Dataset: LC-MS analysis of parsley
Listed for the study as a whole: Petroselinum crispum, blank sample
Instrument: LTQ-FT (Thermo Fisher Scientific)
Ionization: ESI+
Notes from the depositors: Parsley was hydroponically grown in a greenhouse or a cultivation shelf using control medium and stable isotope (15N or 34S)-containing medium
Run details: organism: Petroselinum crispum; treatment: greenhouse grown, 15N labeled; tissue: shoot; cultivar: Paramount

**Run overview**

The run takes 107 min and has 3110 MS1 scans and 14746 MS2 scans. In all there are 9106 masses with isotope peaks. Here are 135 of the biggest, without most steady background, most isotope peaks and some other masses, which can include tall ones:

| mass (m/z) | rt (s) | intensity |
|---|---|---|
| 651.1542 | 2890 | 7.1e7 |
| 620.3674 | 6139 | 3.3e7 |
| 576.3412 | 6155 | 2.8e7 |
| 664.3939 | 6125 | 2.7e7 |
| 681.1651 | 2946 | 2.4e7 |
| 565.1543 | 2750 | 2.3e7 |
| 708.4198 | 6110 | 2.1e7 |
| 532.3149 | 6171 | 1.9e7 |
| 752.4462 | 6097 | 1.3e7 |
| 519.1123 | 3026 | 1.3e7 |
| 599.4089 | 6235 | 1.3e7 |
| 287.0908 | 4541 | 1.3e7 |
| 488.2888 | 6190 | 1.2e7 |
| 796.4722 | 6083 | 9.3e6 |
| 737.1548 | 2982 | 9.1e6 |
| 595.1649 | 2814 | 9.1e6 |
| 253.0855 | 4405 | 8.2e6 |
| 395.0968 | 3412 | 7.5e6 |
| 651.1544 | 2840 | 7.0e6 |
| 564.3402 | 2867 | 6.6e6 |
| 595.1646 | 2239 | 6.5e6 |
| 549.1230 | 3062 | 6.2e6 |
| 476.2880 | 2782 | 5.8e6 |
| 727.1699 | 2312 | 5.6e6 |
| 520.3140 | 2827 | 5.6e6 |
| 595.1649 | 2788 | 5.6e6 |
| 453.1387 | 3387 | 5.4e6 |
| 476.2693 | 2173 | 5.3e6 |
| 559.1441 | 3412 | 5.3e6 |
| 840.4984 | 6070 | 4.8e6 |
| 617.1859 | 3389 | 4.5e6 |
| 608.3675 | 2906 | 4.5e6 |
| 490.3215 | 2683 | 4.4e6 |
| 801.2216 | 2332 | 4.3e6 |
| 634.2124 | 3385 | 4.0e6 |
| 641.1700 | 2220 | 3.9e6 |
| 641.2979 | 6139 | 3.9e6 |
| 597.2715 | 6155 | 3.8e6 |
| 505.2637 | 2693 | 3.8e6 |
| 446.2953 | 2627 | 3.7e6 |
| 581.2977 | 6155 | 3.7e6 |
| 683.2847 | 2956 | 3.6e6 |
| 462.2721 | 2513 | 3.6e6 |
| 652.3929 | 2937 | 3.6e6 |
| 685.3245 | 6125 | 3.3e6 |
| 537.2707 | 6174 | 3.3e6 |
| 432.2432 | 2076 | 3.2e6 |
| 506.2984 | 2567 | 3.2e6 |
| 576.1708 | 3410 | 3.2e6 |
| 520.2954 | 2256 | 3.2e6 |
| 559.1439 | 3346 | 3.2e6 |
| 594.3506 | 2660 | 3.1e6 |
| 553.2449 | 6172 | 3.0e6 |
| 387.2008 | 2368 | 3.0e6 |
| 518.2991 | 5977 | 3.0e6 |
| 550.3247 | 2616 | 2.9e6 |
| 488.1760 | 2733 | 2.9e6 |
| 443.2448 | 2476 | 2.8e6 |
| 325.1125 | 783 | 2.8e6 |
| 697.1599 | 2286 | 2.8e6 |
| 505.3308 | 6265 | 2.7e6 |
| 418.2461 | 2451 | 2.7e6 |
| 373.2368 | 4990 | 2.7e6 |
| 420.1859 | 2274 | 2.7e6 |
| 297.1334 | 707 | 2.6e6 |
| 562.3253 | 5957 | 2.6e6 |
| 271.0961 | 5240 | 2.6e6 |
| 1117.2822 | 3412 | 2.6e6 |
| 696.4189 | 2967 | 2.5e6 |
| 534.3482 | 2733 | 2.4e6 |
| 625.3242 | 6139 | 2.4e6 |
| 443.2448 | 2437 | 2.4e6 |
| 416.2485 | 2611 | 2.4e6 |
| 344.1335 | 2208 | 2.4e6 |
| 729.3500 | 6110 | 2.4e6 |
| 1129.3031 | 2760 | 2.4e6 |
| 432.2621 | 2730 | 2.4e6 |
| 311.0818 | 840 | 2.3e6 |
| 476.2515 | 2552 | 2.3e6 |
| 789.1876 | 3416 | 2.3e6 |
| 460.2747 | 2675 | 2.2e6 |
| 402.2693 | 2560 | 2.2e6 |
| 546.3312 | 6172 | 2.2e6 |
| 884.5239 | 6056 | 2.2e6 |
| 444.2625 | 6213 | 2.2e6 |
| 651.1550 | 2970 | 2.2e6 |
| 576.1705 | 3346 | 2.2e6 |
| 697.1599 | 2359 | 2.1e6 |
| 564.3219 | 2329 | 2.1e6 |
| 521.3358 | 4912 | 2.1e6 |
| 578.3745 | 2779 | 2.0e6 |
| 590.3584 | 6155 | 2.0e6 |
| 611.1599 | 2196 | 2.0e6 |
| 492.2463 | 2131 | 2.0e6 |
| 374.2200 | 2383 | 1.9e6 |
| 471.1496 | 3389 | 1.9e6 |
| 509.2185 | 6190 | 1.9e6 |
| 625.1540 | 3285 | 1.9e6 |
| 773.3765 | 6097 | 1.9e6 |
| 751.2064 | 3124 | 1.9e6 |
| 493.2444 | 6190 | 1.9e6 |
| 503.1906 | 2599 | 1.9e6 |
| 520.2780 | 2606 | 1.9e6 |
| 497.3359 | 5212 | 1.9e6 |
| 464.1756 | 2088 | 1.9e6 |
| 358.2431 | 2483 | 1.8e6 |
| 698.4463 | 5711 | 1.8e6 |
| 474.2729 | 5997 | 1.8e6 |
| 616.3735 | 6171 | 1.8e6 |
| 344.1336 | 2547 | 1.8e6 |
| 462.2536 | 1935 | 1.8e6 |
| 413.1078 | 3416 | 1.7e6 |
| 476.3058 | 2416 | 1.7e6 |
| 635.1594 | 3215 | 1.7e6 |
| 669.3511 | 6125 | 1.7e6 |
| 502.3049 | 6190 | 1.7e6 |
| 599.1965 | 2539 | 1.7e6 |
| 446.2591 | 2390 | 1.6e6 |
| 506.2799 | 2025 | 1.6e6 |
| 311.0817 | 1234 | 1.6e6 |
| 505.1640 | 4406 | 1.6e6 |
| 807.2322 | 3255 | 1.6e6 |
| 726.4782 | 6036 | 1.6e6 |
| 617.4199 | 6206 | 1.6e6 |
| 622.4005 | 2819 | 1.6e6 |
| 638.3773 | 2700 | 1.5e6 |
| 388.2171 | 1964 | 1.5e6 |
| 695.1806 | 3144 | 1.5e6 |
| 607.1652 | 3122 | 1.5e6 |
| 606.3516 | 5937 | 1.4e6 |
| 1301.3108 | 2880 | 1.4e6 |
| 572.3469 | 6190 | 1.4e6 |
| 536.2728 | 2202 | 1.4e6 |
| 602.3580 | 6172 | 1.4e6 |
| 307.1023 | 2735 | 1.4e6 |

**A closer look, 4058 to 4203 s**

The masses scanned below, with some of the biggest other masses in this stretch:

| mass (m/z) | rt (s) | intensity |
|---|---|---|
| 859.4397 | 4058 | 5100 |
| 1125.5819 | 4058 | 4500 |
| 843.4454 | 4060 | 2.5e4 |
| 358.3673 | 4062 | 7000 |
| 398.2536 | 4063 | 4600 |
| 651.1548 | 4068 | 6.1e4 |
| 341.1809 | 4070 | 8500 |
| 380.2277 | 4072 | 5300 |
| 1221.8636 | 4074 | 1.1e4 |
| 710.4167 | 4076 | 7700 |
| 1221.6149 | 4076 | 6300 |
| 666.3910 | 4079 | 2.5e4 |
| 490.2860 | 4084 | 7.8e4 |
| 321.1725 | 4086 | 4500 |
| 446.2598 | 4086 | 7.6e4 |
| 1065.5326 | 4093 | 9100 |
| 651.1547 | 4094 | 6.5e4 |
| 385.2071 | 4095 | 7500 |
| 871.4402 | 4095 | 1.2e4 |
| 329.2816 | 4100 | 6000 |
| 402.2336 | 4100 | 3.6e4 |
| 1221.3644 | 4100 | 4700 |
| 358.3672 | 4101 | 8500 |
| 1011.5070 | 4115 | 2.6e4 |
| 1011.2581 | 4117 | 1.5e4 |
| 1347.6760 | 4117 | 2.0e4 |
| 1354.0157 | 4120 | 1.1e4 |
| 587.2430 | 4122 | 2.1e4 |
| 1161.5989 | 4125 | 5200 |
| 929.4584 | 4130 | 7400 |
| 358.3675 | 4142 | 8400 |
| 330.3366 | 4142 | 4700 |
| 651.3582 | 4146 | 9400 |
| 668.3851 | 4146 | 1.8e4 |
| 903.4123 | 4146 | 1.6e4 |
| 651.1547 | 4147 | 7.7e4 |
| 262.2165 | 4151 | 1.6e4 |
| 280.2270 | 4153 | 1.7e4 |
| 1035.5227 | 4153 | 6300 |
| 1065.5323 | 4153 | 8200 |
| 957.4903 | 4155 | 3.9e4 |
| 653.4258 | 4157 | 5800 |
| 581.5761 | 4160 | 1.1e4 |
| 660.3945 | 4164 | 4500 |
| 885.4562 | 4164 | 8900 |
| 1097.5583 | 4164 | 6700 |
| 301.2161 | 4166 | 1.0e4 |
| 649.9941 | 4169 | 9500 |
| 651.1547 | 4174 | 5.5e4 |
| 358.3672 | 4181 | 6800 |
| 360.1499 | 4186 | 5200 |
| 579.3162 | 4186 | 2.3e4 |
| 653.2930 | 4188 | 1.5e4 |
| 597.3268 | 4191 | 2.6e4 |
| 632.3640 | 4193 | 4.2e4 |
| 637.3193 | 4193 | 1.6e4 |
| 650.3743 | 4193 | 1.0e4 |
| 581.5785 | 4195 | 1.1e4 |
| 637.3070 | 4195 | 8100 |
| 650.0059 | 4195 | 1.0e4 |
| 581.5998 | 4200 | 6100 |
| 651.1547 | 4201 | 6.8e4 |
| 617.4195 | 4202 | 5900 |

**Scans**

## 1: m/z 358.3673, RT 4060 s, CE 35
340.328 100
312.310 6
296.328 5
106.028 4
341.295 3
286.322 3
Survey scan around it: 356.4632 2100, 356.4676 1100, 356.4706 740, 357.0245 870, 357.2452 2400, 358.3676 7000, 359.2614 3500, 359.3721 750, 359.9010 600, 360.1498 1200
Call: Ion formula probably C22H48NO2+. Much of the strong signal is not assigned to this ion.

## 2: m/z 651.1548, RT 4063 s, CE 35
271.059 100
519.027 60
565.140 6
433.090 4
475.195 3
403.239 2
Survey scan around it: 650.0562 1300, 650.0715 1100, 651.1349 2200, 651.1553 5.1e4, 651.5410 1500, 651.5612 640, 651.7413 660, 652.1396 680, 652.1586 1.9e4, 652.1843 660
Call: Ion formula C29H31O17+; adduct and structure open. A better scan would help confirm this.

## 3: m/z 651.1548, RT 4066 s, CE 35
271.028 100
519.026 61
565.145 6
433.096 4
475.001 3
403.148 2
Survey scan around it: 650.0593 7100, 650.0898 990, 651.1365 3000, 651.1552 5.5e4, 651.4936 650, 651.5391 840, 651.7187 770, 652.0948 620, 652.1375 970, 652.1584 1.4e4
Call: Ion formula C29H31O17+; adduct and structure open. A better scan would help confirm this.

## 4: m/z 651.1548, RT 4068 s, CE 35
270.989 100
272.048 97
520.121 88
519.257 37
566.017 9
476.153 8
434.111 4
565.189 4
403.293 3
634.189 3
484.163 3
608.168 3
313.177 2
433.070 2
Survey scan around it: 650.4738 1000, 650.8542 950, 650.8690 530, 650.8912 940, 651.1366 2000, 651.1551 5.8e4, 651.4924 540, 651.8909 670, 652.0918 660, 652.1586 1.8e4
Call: Ion formula C29H31O17+; adduct and structure open. A better scan would help confirm this.

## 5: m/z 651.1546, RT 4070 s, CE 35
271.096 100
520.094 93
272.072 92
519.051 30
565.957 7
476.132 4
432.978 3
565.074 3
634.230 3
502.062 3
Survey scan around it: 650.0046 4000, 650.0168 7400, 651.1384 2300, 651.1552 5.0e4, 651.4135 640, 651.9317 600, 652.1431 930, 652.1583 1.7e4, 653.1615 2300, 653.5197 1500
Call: Ion formula C29H31O17+; adduct and structure open. A better scan would help confirm this.

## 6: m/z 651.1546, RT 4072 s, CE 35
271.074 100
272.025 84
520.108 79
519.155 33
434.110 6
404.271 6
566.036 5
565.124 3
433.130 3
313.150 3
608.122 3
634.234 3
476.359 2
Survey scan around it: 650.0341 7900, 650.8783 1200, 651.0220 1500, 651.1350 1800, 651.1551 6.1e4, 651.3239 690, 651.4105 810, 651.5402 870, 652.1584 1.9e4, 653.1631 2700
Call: Ion formula C29H31O17+; adduct and structure open. A better scan would help confirm this. Confidence 0.98.
Peak formulas, by exact mass:
- 271.074 C19H11O2+
- 520.108 C20H24O16+•

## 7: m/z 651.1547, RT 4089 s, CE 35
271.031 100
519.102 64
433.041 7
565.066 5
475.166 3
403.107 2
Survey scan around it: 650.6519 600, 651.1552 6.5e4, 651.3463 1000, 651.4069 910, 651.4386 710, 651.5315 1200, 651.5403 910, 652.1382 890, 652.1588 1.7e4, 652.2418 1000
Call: Ion formula C29H31O17+; adduct and structure open. A better scan would help confirm this. Confidence 0.98.
Peak formulas, by exact mass:
- 271.031 C7H11O11+
- 433.041 C19H13O12+

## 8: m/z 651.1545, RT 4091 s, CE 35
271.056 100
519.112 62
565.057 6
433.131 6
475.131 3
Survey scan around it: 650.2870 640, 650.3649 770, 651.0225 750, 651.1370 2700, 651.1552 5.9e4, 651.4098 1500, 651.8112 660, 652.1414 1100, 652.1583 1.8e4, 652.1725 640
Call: Ion C29H31O17+, likely [M+H]+ of C29H30O17; structure open.

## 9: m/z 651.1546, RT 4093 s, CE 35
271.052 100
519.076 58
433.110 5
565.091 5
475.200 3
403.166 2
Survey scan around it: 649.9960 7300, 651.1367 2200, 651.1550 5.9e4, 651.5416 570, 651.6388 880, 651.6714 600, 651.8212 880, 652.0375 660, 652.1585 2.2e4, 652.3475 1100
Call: Ion formula C29H31O17+; adduct and structure open. A better scan would help confirm this.

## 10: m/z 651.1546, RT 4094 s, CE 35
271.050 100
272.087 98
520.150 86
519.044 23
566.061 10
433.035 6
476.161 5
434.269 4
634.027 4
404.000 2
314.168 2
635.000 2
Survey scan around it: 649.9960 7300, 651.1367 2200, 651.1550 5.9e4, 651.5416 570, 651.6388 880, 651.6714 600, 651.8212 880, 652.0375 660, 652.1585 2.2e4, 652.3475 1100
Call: Ion formula C29H31O17+; adduct and structure open. A better scan would help confirm this. Much of the strong signal is not assigned to this ion.

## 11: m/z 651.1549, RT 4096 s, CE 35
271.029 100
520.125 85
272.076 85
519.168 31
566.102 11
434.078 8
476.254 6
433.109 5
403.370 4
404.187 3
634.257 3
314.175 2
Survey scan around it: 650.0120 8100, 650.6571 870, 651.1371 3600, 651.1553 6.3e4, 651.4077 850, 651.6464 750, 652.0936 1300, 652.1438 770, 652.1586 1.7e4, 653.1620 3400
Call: Ion formula C29H31O17+; adduct and structure open. A better scan would help confirm this.

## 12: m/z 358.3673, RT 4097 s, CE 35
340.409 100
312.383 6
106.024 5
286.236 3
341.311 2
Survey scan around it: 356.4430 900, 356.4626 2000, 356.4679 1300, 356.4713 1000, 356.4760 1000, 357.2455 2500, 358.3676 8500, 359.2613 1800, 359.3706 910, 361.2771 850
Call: Ion formula probably C22H48NO2+. Much of the strong signal is not assigned to this ion.

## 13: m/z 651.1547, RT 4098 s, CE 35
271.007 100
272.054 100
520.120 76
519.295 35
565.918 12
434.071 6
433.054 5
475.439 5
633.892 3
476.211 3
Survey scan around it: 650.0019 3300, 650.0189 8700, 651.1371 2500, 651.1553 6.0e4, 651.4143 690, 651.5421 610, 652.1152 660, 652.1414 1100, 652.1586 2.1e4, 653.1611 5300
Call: Ion formula C29H31O17+; adduct and structure open. A better scan would help confirm this.

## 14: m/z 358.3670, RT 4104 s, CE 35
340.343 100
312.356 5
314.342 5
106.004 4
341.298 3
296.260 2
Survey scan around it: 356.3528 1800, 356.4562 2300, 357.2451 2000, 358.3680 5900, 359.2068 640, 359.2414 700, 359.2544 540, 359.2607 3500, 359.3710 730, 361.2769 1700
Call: Ion formula probably C22H48NO2+. Much of the strong signal is not assigned to this ion.

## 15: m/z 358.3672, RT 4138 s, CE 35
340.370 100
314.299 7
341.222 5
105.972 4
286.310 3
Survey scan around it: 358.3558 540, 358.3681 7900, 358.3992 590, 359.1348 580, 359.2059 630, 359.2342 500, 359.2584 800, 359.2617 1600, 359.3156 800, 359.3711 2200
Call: Ion formula probably C22H48NO2+. A better scan would help confirm this. Much of the strong signal is not assigned to this ion.

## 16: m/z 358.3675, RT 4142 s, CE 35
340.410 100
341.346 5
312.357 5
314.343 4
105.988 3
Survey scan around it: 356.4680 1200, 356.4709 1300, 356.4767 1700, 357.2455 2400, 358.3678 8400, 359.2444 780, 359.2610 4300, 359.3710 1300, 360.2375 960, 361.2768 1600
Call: Ion formula probably C22H48NO2+. Much of the strong signal is not assigned to this ion.

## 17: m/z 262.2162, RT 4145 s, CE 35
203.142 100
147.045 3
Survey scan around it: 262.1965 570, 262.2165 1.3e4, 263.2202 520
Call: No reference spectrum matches. Formula candidates: C17H28NO+, score 0.83. Precursor loses C3H9N to 203.142.

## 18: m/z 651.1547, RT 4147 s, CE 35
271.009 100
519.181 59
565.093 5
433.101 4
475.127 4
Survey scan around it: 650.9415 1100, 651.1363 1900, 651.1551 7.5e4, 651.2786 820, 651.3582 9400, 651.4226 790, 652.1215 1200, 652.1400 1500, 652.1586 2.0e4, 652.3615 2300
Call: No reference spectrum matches. Formula candidates: C23H32N4O16P+, score 0.15.

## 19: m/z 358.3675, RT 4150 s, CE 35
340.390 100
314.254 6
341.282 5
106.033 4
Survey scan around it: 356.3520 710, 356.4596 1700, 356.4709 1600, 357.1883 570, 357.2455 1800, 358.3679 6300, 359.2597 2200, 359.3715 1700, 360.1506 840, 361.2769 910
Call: Ion formula probably C22H48NO2+. A better scan would help confirm this. Much of the strong signal is not assigned to this ion.

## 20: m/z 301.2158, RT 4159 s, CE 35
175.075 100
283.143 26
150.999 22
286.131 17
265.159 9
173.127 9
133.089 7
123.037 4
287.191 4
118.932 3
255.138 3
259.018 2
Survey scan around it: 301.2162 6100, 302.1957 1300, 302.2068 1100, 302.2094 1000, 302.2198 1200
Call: Ion formula probably C20H29O2+. Confidence 0.59.
Peak formulas, by exact mass:
- 175.075 C11H11O2+ (loss of C9H18)

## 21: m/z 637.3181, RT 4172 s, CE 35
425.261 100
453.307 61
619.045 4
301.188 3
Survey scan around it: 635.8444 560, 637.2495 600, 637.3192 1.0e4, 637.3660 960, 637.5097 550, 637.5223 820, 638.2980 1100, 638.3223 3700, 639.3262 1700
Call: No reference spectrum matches. Formula candidates: C28H49N2O14+, score 0.49.

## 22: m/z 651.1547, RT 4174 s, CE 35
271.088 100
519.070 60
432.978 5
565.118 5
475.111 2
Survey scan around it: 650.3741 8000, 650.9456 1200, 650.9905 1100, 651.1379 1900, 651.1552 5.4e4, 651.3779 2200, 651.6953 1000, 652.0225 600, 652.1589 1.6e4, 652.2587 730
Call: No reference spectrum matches. Formula candidates: C21H37N2O17P2+, score 0.10.

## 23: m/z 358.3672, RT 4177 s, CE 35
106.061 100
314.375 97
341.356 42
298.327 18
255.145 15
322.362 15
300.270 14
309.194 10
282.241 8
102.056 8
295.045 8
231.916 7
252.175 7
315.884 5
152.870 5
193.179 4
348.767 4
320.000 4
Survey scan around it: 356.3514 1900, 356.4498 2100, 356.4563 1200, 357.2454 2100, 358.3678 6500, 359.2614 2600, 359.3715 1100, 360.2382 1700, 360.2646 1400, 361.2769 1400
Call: Ion formula C22H48NO2+; adduct and structure open. A better scan would help confirm this. Much of the strong signal is not assigned to this ion.

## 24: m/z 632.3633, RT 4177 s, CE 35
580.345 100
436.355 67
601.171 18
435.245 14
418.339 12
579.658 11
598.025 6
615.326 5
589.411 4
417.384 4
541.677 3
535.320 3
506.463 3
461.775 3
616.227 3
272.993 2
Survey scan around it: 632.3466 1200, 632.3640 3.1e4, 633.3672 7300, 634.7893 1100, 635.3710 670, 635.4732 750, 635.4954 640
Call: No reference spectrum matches. No formula scored well.

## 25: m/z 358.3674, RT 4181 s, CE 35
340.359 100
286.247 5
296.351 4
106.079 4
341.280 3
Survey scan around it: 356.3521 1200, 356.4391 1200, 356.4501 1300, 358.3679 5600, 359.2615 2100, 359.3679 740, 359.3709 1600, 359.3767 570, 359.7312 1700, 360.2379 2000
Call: Ion formula C22H48NO2+; adduct and structure open. Confidence 0.95.
Peak formulas, by exact mass:
- 340.359 C22H46NO+ (loss of H2O)

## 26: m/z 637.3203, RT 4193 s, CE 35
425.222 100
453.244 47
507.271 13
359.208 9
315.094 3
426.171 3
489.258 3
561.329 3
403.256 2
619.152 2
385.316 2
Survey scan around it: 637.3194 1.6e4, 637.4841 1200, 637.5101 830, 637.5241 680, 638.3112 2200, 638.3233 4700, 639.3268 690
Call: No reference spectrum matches. Formula candidates: C27H50N4O11P+, score 0.29.

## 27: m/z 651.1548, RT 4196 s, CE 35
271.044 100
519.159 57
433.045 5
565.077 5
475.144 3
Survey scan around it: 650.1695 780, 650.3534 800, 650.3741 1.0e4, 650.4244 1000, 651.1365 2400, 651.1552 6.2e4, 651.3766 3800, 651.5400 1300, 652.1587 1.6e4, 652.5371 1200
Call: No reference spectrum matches. Formula candidates: C21H37N2O17P2+, score 0.17.

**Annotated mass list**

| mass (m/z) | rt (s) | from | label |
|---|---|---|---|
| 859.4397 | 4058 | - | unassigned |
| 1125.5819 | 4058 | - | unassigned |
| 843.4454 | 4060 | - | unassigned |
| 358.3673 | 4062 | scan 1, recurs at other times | tentatively C22H48NO2+ (the spectrum may be mixed) (perhaps background, or a peak's tail) |
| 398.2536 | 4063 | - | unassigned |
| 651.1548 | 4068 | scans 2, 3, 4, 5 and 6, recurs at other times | probably C29H31O17+ (perhaps background, or a peak's tail) |
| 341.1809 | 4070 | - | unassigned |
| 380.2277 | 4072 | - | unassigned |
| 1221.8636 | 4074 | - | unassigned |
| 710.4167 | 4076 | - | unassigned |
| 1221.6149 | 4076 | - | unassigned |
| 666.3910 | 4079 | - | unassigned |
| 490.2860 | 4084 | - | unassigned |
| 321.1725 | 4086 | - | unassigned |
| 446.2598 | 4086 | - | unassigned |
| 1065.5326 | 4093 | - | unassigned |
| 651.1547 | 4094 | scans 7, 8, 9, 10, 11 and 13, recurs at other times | probably C29H30O17 [M+H]+ (perhaps background, or a peak's tail) |
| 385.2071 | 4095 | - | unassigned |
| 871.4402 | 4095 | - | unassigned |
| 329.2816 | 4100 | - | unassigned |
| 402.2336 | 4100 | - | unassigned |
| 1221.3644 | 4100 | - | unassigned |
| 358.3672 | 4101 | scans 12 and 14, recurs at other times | tentatively C22H48NO2+ (the spectrum may be mixed) (perhaps background, or a peak's tail) |
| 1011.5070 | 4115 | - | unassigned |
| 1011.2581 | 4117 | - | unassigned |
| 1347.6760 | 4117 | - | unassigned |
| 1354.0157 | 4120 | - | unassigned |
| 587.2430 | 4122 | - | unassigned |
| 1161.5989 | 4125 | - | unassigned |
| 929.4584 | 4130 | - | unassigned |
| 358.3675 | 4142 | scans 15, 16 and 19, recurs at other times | tentatively C22H48NO2+ (the spectrum may be mixed) (perhaps background, or a peak's tail) |
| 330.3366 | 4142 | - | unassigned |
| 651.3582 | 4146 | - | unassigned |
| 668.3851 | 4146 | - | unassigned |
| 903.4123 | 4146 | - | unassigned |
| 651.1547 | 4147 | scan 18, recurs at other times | unassigned (perhaps background, or a peak's tail) |
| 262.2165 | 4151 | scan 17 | unassigned |
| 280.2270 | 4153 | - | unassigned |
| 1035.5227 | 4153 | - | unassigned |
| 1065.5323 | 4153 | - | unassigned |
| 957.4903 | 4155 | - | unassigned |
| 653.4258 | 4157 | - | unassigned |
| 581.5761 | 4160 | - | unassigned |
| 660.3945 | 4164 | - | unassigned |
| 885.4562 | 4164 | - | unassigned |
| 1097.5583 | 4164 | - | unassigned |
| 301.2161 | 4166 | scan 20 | tentatively C20H29O2+ |
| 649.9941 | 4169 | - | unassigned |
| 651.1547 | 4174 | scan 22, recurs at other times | unassigned (perhaps background, or a peak's tail) |
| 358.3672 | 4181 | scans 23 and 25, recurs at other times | probably C22H48NO2+ (the spectrum may be mixed) (perhaps background, or a peak's tail) |
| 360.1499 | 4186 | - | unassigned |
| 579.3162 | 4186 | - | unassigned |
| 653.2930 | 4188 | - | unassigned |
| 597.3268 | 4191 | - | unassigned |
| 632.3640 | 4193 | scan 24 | unassigned |
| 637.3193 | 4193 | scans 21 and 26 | unassigned |
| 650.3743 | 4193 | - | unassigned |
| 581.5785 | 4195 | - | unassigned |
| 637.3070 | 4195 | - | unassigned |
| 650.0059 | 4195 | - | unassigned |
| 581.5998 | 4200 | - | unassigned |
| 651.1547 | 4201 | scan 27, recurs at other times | unassigned (perhaps background, or a peak's tail) |
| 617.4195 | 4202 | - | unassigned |